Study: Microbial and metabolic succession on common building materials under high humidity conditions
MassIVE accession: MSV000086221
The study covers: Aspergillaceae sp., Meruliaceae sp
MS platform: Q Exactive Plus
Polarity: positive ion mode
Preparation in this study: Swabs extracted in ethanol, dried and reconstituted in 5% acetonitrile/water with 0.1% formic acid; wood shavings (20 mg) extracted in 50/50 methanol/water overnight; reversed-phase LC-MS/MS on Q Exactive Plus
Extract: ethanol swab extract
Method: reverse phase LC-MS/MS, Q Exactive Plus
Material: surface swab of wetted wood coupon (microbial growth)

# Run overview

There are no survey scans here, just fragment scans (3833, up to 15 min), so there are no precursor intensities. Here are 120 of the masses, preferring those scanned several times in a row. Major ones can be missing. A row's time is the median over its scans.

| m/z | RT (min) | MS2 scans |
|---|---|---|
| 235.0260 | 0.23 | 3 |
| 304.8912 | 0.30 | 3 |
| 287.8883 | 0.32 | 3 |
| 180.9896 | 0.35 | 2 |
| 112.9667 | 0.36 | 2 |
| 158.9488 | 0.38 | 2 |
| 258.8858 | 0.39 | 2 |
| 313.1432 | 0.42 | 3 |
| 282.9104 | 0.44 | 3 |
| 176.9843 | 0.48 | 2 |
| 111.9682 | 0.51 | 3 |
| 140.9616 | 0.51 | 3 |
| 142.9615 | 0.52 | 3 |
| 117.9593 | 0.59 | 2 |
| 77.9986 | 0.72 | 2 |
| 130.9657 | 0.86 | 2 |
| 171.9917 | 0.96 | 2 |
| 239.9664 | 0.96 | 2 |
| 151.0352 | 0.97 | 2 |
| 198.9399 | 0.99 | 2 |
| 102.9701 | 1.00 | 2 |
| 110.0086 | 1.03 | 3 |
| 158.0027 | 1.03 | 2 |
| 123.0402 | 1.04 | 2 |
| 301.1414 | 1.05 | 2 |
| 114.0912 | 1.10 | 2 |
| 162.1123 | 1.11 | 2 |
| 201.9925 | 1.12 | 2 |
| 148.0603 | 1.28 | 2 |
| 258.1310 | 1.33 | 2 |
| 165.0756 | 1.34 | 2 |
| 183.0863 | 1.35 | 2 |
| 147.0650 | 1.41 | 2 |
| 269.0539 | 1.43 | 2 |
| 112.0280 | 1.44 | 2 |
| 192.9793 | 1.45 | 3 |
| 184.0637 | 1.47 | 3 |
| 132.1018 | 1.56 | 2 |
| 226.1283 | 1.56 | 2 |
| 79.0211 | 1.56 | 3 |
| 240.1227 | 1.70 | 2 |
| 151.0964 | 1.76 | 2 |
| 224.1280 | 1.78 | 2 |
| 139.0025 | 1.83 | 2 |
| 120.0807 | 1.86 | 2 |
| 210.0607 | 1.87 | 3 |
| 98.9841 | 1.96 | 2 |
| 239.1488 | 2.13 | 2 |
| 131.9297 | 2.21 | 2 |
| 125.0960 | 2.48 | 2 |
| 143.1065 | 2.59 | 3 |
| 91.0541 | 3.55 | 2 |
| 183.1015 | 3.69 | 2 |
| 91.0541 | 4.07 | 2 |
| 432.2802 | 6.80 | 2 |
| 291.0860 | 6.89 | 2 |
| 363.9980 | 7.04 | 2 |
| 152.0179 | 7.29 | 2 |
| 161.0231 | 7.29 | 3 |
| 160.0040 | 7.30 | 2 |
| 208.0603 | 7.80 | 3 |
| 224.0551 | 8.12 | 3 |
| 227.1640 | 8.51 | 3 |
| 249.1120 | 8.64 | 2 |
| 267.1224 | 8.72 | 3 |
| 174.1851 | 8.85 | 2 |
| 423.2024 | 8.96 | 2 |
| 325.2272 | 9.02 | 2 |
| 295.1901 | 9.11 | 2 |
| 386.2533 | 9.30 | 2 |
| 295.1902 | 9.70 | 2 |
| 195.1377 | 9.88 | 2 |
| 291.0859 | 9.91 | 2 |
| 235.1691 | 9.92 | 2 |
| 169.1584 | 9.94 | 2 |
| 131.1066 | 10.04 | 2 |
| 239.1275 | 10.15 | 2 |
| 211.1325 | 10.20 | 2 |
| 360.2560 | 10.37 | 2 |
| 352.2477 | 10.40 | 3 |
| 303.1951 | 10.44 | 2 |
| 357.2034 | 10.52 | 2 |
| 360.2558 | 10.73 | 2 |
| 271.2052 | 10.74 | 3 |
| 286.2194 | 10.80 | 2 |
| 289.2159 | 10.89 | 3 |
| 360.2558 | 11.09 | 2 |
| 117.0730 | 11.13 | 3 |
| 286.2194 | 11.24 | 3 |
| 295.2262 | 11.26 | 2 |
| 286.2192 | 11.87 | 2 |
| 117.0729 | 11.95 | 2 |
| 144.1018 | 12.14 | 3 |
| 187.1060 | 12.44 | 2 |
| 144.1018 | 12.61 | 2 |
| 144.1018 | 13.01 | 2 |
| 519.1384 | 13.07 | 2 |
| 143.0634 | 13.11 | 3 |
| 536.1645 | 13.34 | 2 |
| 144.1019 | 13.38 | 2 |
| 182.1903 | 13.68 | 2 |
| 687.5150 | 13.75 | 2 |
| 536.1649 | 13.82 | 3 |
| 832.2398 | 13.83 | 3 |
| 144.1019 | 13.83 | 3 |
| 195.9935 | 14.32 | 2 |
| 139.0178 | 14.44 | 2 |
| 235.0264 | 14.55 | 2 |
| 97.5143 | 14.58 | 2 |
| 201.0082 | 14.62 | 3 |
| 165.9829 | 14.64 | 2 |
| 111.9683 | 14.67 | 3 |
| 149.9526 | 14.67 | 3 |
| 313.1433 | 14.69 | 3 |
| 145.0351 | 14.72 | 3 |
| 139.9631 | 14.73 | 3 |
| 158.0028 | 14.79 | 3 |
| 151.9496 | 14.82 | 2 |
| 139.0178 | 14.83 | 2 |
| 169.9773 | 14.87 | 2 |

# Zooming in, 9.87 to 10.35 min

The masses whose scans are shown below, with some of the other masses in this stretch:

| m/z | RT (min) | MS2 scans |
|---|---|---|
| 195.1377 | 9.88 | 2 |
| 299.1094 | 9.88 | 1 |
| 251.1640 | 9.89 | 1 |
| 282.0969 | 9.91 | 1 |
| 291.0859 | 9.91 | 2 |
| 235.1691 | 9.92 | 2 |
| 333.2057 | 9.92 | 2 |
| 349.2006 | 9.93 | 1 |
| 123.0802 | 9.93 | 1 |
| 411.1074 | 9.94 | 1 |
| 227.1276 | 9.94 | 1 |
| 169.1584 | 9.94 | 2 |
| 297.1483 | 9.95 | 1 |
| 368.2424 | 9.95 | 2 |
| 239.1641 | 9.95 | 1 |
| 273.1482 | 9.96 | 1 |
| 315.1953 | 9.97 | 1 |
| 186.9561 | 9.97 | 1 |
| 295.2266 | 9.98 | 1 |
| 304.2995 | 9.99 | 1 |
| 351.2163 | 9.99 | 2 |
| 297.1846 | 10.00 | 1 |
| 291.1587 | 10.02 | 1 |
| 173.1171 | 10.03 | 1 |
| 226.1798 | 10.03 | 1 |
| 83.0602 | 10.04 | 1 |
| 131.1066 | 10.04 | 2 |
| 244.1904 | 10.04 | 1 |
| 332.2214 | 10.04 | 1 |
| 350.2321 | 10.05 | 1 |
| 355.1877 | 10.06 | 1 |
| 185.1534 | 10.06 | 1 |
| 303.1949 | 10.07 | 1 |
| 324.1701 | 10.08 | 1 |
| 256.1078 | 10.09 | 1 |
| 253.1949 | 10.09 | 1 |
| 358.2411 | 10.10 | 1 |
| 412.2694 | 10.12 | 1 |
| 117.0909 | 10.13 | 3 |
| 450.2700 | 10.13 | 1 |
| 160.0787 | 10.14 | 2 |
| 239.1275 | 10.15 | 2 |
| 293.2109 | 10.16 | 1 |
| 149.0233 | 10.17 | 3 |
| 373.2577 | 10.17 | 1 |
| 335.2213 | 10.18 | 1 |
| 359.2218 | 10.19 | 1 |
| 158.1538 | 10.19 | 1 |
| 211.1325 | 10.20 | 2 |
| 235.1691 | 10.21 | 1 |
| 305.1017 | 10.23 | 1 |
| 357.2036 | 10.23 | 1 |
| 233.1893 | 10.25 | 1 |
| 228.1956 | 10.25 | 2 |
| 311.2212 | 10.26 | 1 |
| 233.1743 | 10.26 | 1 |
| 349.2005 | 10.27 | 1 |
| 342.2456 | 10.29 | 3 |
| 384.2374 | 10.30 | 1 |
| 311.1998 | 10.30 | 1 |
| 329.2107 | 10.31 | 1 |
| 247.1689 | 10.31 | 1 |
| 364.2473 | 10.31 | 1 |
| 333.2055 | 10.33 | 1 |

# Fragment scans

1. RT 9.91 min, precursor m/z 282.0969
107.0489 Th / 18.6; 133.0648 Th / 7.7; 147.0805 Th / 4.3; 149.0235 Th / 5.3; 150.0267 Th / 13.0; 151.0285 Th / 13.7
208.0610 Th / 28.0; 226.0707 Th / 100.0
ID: Tentative composition C13H16NO6+. (p = 0.59).
Peaks:
  226.0707 = C10H12NO5+ (loss of C3H4O)
  208.0610 = C10H10NO4+ (loss of C3H6O2)
  149.0235 = C8H5O3+ (loss of C5H11NO3)
  147.0805 = C10H11O+ (loss of C3H5NO5)
  133.0648 = C9H9O+ (loss of C4H7NO5)
  107.0489 = C7H7O+ (loss of C6H9NO5)

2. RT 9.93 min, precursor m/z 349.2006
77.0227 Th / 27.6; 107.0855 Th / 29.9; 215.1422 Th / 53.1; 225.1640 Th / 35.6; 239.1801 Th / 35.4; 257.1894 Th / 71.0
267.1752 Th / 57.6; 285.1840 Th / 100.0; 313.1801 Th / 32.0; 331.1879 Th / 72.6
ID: Likely formula C20H28O5 ([M+H]+, ion C20H29O5+). (p = 0.91).
Peaks:
  313.1801 = C20H25O3+ (loss of 2 H2O)
  285.1840 = C19H25O2+ (loss of CH2O2 + H2O)
  267.1752 = C19H23O+
  257.1894 = C18H25O+ (loss of C2H4O4)
  239.1801 = C18H23+ (loss of C2H6O5)
  225.1640 = C17H21+ (loss of C3H8O5)
  215.1422 = C15H19O+ (loss of C5H10O4)
  107.0855 = C8H11+
  77.0227 = C2H5O3+

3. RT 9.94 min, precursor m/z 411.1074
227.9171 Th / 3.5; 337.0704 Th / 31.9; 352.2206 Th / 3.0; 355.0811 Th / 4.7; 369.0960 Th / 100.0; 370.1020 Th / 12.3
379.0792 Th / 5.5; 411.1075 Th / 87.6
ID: Likely formula C22H18O8 ([M+H]+, ion C22H19O8+). (p = 0.96). Likely class: Coumarins and derivatives.
Possible structures for C22H18O8 [M+H]+ (probability):
  Orlandin, COc1cc(=O)oc2c(-c3c(O)cc(C)c4c(OC)cc(=O)oc34)c(O)cc(C)c12 (0.17)
  COc1cc(C)c2c(O)cc(=O)oc2c1-c1c(OC)cc(C)c2c(O)cc(=O)oc12 (0.09)
  COc1cc(C)c2c(OC)cc(=O)oc2c1-c1c(O)cc(C)c2c(O)cc(=O)oc12 (in silico) (0.04)
  other (0.70)
Peaks:
  411.1075 = C22H19O8+ (precursor)
  379.0792 = C21H15O7+ (loss of CH4O)
  369.0960 = C20H17O7+ (loss of C2H2O)
  355.0811 = C19H15O7+ (loss of C3H4O)
  337.0704 = C19H13O6+ (loss of C3H6O2)

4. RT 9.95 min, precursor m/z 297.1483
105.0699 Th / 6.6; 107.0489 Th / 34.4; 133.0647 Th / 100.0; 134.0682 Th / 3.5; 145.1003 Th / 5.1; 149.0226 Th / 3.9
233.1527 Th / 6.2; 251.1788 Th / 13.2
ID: The ion is C19H21O3+. (p = 0.97).
Peaks:
  145.1003 = C11H13+ (loss of C8H8O3)
  133.0647 = C9H9O+ (loss of C10H12O2)
  107.0489 = C7H7O+ (loss of C12H14O2)
  105.0699 = C8H9+ (loss of C11H12O3)

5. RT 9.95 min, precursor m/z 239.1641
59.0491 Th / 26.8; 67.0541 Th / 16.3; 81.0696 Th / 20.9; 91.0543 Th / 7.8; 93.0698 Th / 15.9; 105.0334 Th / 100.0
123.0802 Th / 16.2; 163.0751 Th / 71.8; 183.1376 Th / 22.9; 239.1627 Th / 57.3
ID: Likely formula C14H22O3 ([M+H]+, ion C14H23O3+). (p = 0.72).
Peaks:
  239.1627 = C14H23O3+ (precursor)
  183.1376 = C11H19O2+ (loss of C3H4O)
  123.0802 = C8H11O+ (loss of C6H12O2)
  105.0334 = C7H5O+
  93.0698 = C7H9+ (loss of C7H14O3)
  91.0543 = C7H7+ (loss of C7H16O3)
  81.0696 = C6H9+ (loss of C8H14O3)
  67.0541 = C5H7+ (loss of C9H16O3)
  59.0491 = C3H7O+ (loss of C11H16O2)

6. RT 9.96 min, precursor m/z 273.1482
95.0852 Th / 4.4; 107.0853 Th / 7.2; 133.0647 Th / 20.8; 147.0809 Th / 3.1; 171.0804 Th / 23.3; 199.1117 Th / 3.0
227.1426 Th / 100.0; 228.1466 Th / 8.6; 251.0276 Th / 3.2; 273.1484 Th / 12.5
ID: The ion is C17H21O3+. (p = 1.00).
Peaks:
  273.1484 = C17H21O3+ (precursor)
  227.1426 = C16H19O+ (loss of CH2O2)
  171.0804 = C12H11O+ (loss of C5H10O2)
  133.0647 = C9H9O+ (loss of C8H12O2)
  107.0853 = C8H11+ (loss of C9H10O3)
  95.0852 = C7H11+ (loss of C10H10O3)

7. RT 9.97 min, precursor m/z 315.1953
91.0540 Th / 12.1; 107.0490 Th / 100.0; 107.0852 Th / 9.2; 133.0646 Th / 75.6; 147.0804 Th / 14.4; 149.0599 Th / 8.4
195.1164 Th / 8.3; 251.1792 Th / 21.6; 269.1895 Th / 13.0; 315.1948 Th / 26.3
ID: The ion is C20H27O3+. (p = 1.00).
Peaks:
  315.1948 = C20H27O3+ (precursor)
  269.1895 = C19H25O+ (loss of CH2O2)
  251.1792 = C19H23+ (loss of CH2O2 + H2O)
  195.1164 = C15H15+ (loss of C5H12O3)
  149.0599 = C9H9O2+ (loss of C11H18O)
  147.0804 = C10H11O+ (loss of C10H16O2)
  133.0646 = C9H9O+ (loss of C11H18O2)
  107.0852 = C8H11+
  107.0490 = C7H7O+
  91.0540 = C7H7+

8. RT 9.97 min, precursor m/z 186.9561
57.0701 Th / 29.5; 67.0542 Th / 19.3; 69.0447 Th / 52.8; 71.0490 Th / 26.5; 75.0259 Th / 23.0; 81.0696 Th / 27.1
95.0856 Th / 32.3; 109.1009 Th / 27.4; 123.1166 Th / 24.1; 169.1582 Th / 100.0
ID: No formula scored well. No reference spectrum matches.

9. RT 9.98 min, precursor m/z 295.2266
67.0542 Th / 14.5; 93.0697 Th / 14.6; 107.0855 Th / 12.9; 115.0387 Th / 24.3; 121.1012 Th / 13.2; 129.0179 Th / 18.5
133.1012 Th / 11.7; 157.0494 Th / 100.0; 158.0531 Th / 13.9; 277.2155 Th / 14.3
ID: The ion is C18H31O3+. Much of the strong signal is not assigned to this ion.

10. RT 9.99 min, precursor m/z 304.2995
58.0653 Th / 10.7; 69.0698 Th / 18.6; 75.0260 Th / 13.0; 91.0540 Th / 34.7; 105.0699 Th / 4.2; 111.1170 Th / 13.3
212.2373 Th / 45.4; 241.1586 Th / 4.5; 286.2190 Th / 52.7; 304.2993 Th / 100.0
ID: The ion is C21H38N+. (p = 1.00). Likely class: Benzene and substituted derivatives.
Peaks:
  304.2993 = C21H38N+ (precursor)
  212.2373 = C14H30N+ (loss of C7H8)
  111.1170 = C8H15+ (loss of C13H23N)
  105.0699 = C8H9+ (loss of C13H29N)
  91.0540 = C7H7+
  69.0698 = C5H9+
  58.0653 = C3H8N+

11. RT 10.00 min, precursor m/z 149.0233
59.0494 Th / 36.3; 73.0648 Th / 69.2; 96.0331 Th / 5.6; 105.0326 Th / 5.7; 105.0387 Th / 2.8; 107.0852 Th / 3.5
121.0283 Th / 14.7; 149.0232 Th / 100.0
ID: The ion is C8H5O3+. Possibly formed in the source.

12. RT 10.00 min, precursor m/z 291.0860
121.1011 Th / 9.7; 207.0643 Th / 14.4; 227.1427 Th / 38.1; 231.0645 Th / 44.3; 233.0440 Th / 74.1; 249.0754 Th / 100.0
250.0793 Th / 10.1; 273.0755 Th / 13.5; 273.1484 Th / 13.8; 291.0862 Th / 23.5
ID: [M+H]+ of C15H14O6; a weak lead is Fonsecin, COc1cc(O)cc2cc3c(c(O)c12)C(=O)CC(C)(O)O3 or something close to it. (p = 0.59).
Peaks:
  291.0862 = C15H15O6+ (precursor)
  273.0755 = C15H13O5+ (loss of H2O)
  249.0754 = C13H13O5+ (loss of C2H2O)
  233.0440 = C12H9O5+ (loss of C3H6O)
  231.0645 = C13H11O4+ (loss of C2H4O2)
  207.0643 = C11H11O4+ (loss of C4H4O2)

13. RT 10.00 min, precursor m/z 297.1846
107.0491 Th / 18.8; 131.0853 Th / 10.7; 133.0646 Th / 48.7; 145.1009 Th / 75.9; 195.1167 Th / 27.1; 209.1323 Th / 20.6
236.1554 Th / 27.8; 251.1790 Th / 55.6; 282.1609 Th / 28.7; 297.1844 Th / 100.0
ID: The ion is C20H25O2+. (p = 1.00). Likely class: Prenol lipids.
Peaks:
  297.1844 = C20H25O2+ (precursor)
  282.1609 = C19H22O2+•
  251.1790 = C19H23+ (loss of CH2O2)
  236.1554 = C18H20+•
  209.1323 = C16H17+ (loss of C4H8O2)
  195.1167 = C15H15+ (loss of C5H10O2)
  145.1009 = C11H13+ (loss of C9H12O2)
  133.0646 = C9H9O+ (loss of C11H16O)
  131.0853 = C10H11+ (loss of C10H14O2)
  107.0491 = C7H7O+ (loss of C13H18O)

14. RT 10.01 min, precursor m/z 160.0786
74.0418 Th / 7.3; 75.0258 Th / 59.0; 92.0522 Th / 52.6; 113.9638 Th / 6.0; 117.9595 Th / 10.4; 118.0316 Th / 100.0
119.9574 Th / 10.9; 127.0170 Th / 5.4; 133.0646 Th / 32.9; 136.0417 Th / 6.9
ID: Tentative composition C7H14NOS+. (p = 0.57).
Peaks:
  118.0316 = C4H8NOS+ (loss of C3H6)
  92.0522 = C3H10NS+ (loss of C4H4O)
  75.0258 = C3H7S+ (loss of C4H7NO)

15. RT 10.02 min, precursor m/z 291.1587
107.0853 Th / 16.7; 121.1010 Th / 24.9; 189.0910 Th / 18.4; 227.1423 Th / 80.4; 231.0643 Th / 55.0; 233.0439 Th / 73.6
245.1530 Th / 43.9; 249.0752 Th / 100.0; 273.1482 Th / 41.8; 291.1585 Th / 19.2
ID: The ion is C17H23O4+.

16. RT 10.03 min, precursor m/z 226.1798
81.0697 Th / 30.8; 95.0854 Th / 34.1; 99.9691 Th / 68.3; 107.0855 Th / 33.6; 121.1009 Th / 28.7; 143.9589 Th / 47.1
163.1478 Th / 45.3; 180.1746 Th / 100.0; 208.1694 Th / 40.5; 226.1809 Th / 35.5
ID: The ion is C13H24NO2+. (p = 0.93).
Peaks:
  226.1809 = C13H24NO2+ (precursor)
  208.1694 = C13H22NO+ (loss of H2O)
  180.1746 = C12H22N+ (loss of CH2O2)
  163.1478 = C12H19+ (loss of CH5NO2)
  121.1009 = C9H13+ (loss of C4H11NO2)
  107.0855 = C8H11+ (loss of C5H13NO2)
  95.0854 = C7H11+ (loss of C6H13NO2)
  81.0697 = C6H9+ (loss of C7H15NO2)

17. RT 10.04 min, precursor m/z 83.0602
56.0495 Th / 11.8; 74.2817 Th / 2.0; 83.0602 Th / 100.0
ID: Likely formula C4H6N2 ([M+H]+, ion C4H7N2+). This scan alone may not settle the call. (p = 0.90).
Possible structures for C4H6N2 [M+H]+ (probability):
  Fomepizole, Cc1cn[nH]c1 (0.34)
  4-methylimidazole, Cc1cnc[nH]1 (0.06)
  other (0.60)
Peaks:
  83.0602 = C4H7N2+ (precursor)
  56.0495 = C3H6N+ (loss of HCN)

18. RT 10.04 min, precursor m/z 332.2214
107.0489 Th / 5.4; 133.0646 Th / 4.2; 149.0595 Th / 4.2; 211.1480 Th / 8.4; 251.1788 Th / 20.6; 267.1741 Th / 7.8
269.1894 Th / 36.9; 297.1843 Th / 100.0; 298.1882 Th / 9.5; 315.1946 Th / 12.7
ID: The ion is C20H30NO3+. (p = 1.00).
Peaks:
  315.1946 = C20H27O3+ (loss of NH3)
  297.1843 = C20H25O2+ (loss of H2O + NH3)
  269.1894 = C19H25O+ (loss of CH5NO2)
  267.1741 = C19H23O+
  251.1788 = C19H23+
  211.1480 = C16H19+ (loss of C4H11NO3)
  149.0595 = C9H9O2+ (loss of C11H21NO)
  133.0646 = C9H9O+ (loss of C11H21NO2)
  107.0489 = C7H7O+

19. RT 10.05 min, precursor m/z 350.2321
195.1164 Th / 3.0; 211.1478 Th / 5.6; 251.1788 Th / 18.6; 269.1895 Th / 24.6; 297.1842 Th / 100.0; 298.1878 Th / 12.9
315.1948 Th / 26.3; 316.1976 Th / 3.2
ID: Likely formula C20H28O4 ([M+NH4]+, ion C20H32NO4+). (p = 0.96).
Possible structures for C20H28O4 [M+NH4]+ (probability):
  CC(C)(O)c1ccc2c(c1)C(O)CC1C(C)(C(=O)O)CCCC21C (0.05)
  C=C1C(O)CCC2(CO)CCC34C(=O)OC(CC3C)C3CC1C2C34 (0.03)
  7beta,12alpha-Dihydroxykaurenolide, C=C1CC23CC1C(O)CC2C1(C)CCCC2(C)C(=O)OC(C21)C3O (0.03)
  other (0.89)
Peaks:
  315.1948 = C20H27O3+ (loss of H2O + NH3)
  297.1842 = C20H25O2+ (loss of 2 H2O + NH3)
  269.1895 = C19H25O+
  251.1788 = C19H23+

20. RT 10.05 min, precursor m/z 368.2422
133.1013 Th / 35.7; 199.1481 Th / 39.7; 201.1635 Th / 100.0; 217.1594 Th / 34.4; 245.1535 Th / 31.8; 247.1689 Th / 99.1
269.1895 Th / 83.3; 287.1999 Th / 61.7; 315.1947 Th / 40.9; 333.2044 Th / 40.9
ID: Tentative composition C20H34NO5+. Another ion of the same compound would help confirm this. (p = 0.87).
Peaks:
  333.2044 = C20H29O4+ (loss of H2O + NH3)
  315.1947 = C20H27O3+ (loss of 2 H2O + NH3)
  287.1999 = C19H27O2+
  269.1895 = C19H25O+
  247.1689 = C16H23O2+ (loss of C4H11NO3)
  217.1594 = C15H21O+ (loss of C5H13NO4)
  201.1635 = C15H21+ (loss of C5H13NO5)
  199.1481 = C15H19+
  133.1013 = C10H13+

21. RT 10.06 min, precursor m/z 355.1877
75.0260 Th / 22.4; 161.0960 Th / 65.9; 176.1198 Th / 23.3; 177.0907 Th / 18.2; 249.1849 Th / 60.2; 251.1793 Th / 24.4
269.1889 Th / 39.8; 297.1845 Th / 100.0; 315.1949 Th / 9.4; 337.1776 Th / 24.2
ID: Comes out with scan 19, and together they fit one molecule, C20H28O4, as [M+NH4]+ there and [M+Na]+ here. So this ion is probably C20H28NaO4+.
Peaks:
  337.1776 = C20H26NaO3+ (loss of H2O)
  315.1949 = C20H27O3+ (loss of HNaO)
  297.1845 = C20H25O2+
  269.1889 = C19H25O+ (loss of CH3NaO3)
  251.1793 = C19H23+
  249.1849 = C16H25O2+ (loss of C4H3NaO2)
  177.0907 = C11H13O2+ (loss of C9H15NaO2)
  176.1198 = C12H16O+•
  161.0960 = C11H13O+ (loss of C9H15NaO3)

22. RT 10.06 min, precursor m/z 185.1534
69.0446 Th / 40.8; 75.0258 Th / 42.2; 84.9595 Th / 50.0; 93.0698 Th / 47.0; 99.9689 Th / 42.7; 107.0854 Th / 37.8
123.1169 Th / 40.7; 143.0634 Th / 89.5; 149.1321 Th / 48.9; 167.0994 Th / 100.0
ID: Likely formula C11H20O2 ([M+H]+, ion C11H21O2+).

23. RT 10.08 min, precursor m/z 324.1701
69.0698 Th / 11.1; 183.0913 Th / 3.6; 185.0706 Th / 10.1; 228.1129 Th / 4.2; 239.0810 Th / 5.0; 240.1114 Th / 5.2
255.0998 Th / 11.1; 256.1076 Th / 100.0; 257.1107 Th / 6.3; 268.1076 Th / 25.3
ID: Putatively neoechinulin A (C19H21N3O2, [M+H]+): C=CC(C)(C)c1[nH]c2ccccc2c1C=C1NC(=O)C(C)NC1=O The isomer C=CC(C)(C)c1[nH]c2ccccc2c1Cc1[nH]c(=O)c(C)nc1O fits about as well. Class: Organic acids and derivatives / Carboxylic acids and derivatives.
Peaks:
  268.1076 = C15H14N3O2+ (loss of C4H8)
  256.1076 = C14H14N3O2+ (loss of C5H8)
  255.0998 = C14H13N3O2+•
  239.0810 = C14H11N2O2+ (loss of C5H11N)
  228.1129 = C13H14N3O+ (loss of C6H8O)
  185.0706 = C11H9N2O+ (loss of C8H13NO)
  183.0913 = C12H11N2+ (loss of C7H11NO2)
  69.0698 = C5H9+

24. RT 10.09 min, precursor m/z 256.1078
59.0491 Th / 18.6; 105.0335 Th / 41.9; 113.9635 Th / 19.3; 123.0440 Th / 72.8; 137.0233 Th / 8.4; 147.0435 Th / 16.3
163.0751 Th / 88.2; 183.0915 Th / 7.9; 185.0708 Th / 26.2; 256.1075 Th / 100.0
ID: Tentative composition C14H14N3O2+. (p = 0.81).
Peaks:
  256.1075 = C14H14N3O2+ (precursor)
  185.0708 = C11H9N2O+ (loss of C3H5NO)
  183.0915 = C12H11N2+ (loss of C2H3NO2)
  163.0751 = C10H11O2+ (loss of C4H3N3)
  147.0435 = C9H7O2+ (loss of C5H7N3)
  123.0440 = C7H7O2+ (loss of C7H7N3)
  105.0335 = C7H5O+ (loss of C7H9N3O)
  59.0491 = C3H7O+ (loss of C11H7N3O)

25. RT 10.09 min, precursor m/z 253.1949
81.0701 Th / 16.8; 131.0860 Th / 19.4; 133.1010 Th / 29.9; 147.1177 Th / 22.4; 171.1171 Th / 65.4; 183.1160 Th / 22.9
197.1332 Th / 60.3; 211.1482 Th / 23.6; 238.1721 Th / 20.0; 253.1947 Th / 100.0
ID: The ion is C19H25+. (p = 1.00).
Peaks:
  253.1947 = C19H25+ (precursor)
  238.1721 = C18H22+•
  211.1482 = C16H19+ (loss of C3H6)
  197.1332 = C15H17+ (loss of C4H8)
  183.1160 = C14H15+ (loss of C5H10)
  171.1171 = C13H15+ (loss of C6H10)
  133.1010 = C10H13+ (loss of C9H12)
  131.0860 = C10H11+ (loss of C9H14)
  81.0701 = C6H9+ (loss of C13H16)

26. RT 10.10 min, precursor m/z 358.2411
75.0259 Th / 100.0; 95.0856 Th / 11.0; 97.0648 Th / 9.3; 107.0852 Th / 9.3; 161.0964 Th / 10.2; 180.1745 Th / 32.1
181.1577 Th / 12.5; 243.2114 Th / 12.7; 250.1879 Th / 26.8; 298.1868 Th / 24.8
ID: Tentative composition C19H36NO3S+. (p = 0.61).
Peaks:
  243.2114 = C18H27+
  181.1577 = C12H21O+ (loss of C7H15NO2S)
  180.1745 = C12H22N+ (loss of C7H14O3S)
  161.0964 = C11H13O+
  107.0852 = C8H11+
  97.0648 = C6H9O+
  95.0856 = C7H11+
  75.0259 = C3H7S+

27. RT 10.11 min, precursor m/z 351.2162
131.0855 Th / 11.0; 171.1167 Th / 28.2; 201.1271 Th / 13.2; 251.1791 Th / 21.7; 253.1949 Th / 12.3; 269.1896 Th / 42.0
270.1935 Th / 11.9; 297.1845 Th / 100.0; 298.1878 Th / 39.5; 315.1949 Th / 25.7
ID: Likely formula C20H30O5 ([M+H]+, ion C20H31O5+). (p = 0.97).
Peaks:
  315.1949 = C20H27O3+ (loss of 2 H2O)
  297.1845 = C20H25O2+ (loss of 3 H2O)
  269.1896 = C19H25O+
  253.1949 = C19H25+
  251.1791 = C19H23+
  201.1271 = C14H17O+ (loss of C6H14O4)
  171.1167 = C13H15+ (loss of C7H16O5)
  131.0855 = C10H11+

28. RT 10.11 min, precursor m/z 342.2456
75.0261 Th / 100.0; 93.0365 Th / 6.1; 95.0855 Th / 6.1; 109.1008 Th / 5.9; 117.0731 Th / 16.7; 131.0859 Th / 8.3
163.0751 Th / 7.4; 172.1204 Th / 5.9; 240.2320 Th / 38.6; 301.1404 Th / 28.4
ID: Candidate ion formulas, none certain: C19H36NO2S+ 0.83. If right, neutral C19H35NO2S, [M+H]+. Under C19H36NO2S+: peaks explained: 240.2320 C15H30NO+, 163.0751 C10H11O2+, 131.0859 C10H11+, 117.0731 C6H13S+, 109.1008 C8H13+, 95.0855 C7H11+, 93.0365 C3H9OS+, 75.0261 C3H7S+. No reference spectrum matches.

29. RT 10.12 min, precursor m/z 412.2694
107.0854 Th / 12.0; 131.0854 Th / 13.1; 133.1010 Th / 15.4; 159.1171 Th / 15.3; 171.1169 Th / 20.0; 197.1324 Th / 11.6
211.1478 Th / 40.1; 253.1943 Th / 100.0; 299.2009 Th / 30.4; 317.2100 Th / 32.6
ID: Likely formula C22H34O6 ([M+NH4]+, ion C22H38NO6+). (p = 0.80).
Peaks:
  317.2100 = C20H29O3+
  299.2009 = C20H27O2+
  253.1943 = C19H25+
  211.1478 = C16H19+
  197.1324 = C15H17+
  171.1169 = C13H15+
  159.1171 = C12H15+
  133.1010 = C10H13+
  131.0854 = C10H11+
  107.0854 = C8H11+

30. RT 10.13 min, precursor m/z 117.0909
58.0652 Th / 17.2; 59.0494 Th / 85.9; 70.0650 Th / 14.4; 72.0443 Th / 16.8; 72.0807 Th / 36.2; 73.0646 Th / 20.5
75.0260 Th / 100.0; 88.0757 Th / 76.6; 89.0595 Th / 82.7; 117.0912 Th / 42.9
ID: Possibly a dimer of the ion at 59.0494. Neutral losses: C2H4 to 89.0595. Low-mass fragments fit 89.0595 C4H9O2+, 88.0757 C4H10NO+, 72.0807 C4H10N+, 72.0443 C3H6NO+, 70.0650 C4H8N+, 59.0494 C3H7O+, 58.0652 C3H8N+. Possible markers: 89.0595 (polyethylene glycol unit). No formula scored well. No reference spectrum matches.

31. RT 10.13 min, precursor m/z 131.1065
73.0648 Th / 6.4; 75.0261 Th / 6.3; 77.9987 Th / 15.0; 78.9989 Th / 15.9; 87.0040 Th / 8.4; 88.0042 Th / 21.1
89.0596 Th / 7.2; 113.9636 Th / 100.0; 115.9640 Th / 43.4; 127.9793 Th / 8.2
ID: The ion is C7H15O2+. Another ion of the same compound would help confirm this. Much of the strong signal is not assigned to this ion.

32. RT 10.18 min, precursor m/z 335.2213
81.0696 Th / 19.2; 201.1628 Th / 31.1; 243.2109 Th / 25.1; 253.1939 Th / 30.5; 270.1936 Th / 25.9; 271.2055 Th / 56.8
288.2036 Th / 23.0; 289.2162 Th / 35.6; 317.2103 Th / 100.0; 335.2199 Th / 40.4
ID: The ion is C20H31O4+. (p = 1.00).
Peaks:
  335.2199 = C20H31O4+ (precursor)
  317.2103 = C20H29O3+ (loss of H2O)
  289.2162 = C19H29O2+ (loss of CH2O2)
  271.2055 = C19H27O+ (loss of CH2O2 + H2O)
  253.1939 = C19H25+
  243.2109 = C18H27+ (loss of C2H4O4)
  201.1628 = C15H21+ (loss of C5H10O4)
  81.0696 = C6H9+

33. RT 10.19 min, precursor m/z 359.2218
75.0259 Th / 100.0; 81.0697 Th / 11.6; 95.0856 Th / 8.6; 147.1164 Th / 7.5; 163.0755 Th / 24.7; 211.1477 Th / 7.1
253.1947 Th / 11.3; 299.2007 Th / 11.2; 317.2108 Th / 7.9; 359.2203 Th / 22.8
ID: Tentative composition C22H31O4+. Much of the strong signal is not assigned to this ion.

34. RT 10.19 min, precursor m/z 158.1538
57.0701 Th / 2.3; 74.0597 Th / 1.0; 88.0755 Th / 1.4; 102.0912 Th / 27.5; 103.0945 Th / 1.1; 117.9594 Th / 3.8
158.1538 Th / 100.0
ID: Likely formula C9H19NO ([M+H]+, ion C9H20NO+). (p = 0.98).
Peaks:
  158.1538 = C9H20NO+ (precursor)
  102.0912 = C5H12NO+ (loss of C4H8)
  88.0755 = C4H10NO+ (loss of C5H10)
  57.0701 = C4H9+ (loss of C5H11NO)

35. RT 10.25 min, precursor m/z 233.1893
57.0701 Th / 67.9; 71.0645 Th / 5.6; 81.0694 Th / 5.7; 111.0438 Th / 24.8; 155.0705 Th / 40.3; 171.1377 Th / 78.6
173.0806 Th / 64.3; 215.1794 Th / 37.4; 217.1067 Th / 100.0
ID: The ion is C16H25O+. This scan alone may not settle the call. Much of the strong signal is not assigned to this ion.

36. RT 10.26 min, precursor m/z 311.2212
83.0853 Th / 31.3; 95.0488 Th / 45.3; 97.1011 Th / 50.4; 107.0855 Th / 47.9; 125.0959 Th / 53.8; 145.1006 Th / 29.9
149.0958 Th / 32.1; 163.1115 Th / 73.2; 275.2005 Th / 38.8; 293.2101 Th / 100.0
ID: The ion is C18H31O4+. (p = 1.00).
Peaks:
  293.2101 = C18H29O3+ (loss of H2O)
  275.2005 = C18H27O2+ (loss of 2 H2O)
  163.1115 = C11H15O+ (loss of C7H16O3)
  149.0958 = C10H13O+ (loss of C8H18O3)
  145.1006 = C11H13+
  125.0959 = C8H13O+ (loss of C10H18O3)
  107.0855 = C8H11+
  97.1011 = C7H13+
  95.0488 = C6H7O+
  83.0853 = C6H11+

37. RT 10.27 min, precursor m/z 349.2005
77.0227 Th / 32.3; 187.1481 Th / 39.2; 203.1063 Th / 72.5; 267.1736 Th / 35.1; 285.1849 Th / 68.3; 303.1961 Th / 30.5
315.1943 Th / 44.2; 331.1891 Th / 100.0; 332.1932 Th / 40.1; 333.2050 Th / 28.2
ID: The ion is C20H29O5+. (p = 0.99).
Peaks:
  331.1891 = C20H27O4+ (loss of H2O)
  303.1961 = C19H27O3+ (loss of CH2O2)
  285.1849 = C19H25O2+ (loss of CH2O2 + H2O)
  267.1736 = C19H23O+
  203.1063 = C13H15O2+ (loss of C7H14O3)
  187.1481 = C14H19+ (loss of C6H10O5)
  77.0227 = C2H5O3+

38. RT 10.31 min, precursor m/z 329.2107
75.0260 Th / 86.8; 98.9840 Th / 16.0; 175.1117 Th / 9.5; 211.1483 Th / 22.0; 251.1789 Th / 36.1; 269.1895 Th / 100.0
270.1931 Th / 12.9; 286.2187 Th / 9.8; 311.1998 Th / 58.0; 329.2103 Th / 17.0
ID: Likely formula C21H28O3 ([M+H]+, ion C21H29O3+). (p = 0.72).
Peaks:
  329.2103 = C21H29O3+ (precursor)
  311.1998 = C21H27O2+ (loss of H2O)
  269.1895 = C19H25O+ (loss of C2H4O2)
  251.1789 = C19H23+ (loss of C2H6O3)
  211.1483 = C16H19+ (loss of C5H10O3)
  175.1117 = C12H15O+ (loss of C9H14O2)

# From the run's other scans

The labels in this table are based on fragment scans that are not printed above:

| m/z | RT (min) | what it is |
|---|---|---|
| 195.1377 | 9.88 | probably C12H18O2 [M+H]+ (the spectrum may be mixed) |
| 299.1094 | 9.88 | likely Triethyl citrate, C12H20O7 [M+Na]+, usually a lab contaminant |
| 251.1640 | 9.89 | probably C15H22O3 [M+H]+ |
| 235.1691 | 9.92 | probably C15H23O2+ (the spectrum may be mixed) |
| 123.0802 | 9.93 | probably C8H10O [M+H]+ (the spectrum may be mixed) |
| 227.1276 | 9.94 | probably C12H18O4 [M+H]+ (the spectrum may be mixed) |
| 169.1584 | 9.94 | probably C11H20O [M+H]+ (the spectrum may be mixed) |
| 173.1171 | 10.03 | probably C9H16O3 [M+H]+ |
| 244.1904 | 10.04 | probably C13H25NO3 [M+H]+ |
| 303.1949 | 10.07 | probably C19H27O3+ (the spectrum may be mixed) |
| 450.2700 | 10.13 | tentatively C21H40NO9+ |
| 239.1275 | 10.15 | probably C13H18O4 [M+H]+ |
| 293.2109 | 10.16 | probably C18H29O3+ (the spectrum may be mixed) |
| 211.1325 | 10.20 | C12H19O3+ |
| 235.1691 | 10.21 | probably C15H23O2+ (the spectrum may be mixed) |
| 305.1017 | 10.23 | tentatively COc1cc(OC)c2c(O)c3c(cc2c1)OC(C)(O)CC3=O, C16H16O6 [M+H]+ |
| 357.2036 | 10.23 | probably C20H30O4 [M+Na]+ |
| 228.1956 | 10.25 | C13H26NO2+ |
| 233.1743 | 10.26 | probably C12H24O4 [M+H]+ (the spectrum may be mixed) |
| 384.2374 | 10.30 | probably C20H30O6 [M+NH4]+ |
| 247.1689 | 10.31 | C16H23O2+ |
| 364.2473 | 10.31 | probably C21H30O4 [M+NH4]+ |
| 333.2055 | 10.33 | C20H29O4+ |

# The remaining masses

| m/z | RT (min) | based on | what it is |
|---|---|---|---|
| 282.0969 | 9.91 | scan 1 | tentatively C13H16NO6+ |
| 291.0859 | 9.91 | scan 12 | tentatively Fonsecin or an isomer, C15H14O6 [M+H]+ |
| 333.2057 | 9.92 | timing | probably [M+H-H2O]+ of the molecule that gives 351.2163 (C20H30O5) |
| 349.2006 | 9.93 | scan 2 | probably C20H28O5 [M+H]+ |
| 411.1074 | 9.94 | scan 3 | probably C22H18O8 [M+H]+ |
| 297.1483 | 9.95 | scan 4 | C19H21O3+ |
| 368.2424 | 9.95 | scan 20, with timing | probably [M+NH4]+ of the molecule that gives 351.2163 (C20H30O5) |
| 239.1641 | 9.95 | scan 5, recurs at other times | probably C14H22O3 [M+H]+ (perhaps background, or a peak's tail) |
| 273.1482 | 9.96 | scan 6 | C17H21O3+ |
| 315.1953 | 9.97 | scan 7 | C20H27O3+ |
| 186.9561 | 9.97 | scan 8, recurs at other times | unknown (perhaps background, or a peak's tail) |
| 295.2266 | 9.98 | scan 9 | probably C18H31O3+ (the spectrum may be mixed) |
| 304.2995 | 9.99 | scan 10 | C21H38N+ |
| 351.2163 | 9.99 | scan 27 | probably C20H30O5 [M+H]+ |
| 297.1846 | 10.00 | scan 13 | C20H25O2+ |
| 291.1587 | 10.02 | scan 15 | probably C17H23O4+ |
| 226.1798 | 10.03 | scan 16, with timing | probably [M+H-H2O]+ of the molecule that gives 244.1904 (C13H25NO3) |
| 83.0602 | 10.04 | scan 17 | probably C4H6N2 [M+H]+ |
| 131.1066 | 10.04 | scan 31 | probably C7H15O2+ (the spectrum may be mixed) |
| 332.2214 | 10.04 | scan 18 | C20H30NO3+ |
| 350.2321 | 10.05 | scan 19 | probably C20H28O4 [M+NH4]+ |
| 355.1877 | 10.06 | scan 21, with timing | probably [M+Na]+ of the molecule that gives 350.2321 (C20H28O4) |
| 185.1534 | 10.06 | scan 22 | probably C11H20O2 [M+H]+ |
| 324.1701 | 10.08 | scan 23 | putatively neoechinulin A or an isomer, C19H21N3O2 [M+H]+ |
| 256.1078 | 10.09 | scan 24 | tentatively C14H14N3O2+ |
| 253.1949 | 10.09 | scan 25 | C19H25+ |
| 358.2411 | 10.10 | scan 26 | tentatively C19H36NO3S+ |
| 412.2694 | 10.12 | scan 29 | probably C22H34O6 [M+NH4]+ |
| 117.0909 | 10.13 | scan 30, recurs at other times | unknown (perhaps background, or a peak's tail) |
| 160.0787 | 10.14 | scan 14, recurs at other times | tentatively C7H14NOS+ (perhaps background, or a peak's tail) |
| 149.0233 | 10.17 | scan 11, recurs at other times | probably C8H5O3+ (perhaps background, or a peak's tail) |
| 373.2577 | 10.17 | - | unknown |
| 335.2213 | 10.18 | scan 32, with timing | probably [M+H]+ of the molecule that gives 357.2036 (C20H30O4) |
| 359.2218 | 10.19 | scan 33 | tentatively C22H31O4+ (the spectrum may be mixed) |
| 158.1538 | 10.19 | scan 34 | probably C9H19NO [M+H]+ |
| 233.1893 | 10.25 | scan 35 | probably C16H25O+ (the spectrum may be mixed) |
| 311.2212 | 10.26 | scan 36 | C18H31O4+ |
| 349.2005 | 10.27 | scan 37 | C20H29O5+ |
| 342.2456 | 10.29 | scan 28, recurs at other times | unknown (perhaps background, or a peak's tail) |
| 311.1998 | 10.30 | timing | probably [M+H-H2O]+ of the molecule that gives 329.2107 (C21H28O3) |
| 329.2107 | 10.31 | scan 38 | probably C21H28O3 [M+H]+ |

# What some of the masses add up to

- At 9.99 min, 3 masses probably come from one molecule, C20H30O5: 351.2163 [M+H]+, 368.2424 [M+NH4]+ and 333.2057 [M+H-H2O]+.
- At 10.04 min, 2 masses probably come from one molecule, C13H25NO3: 244.1904 [M+H]+ and 226.1798 [M+H-H2O]+.
- At 10.05 min, 2 masses probably come from one molecule, C20H28O4: 350.2321 [M+NH4]+ and 355.1877 [M+Na]+.
- At 10.23 min, 2 masses probably come from one molecule, C20H30O4: 357.2036 [M+Na]+ and 335.2213 [M+H]+.
- At 10.31 min, 2 masses probably come from one molecule, C21H28O3: 329.2107 [M+H]+ and 311.1998 [M+H-H2O]+.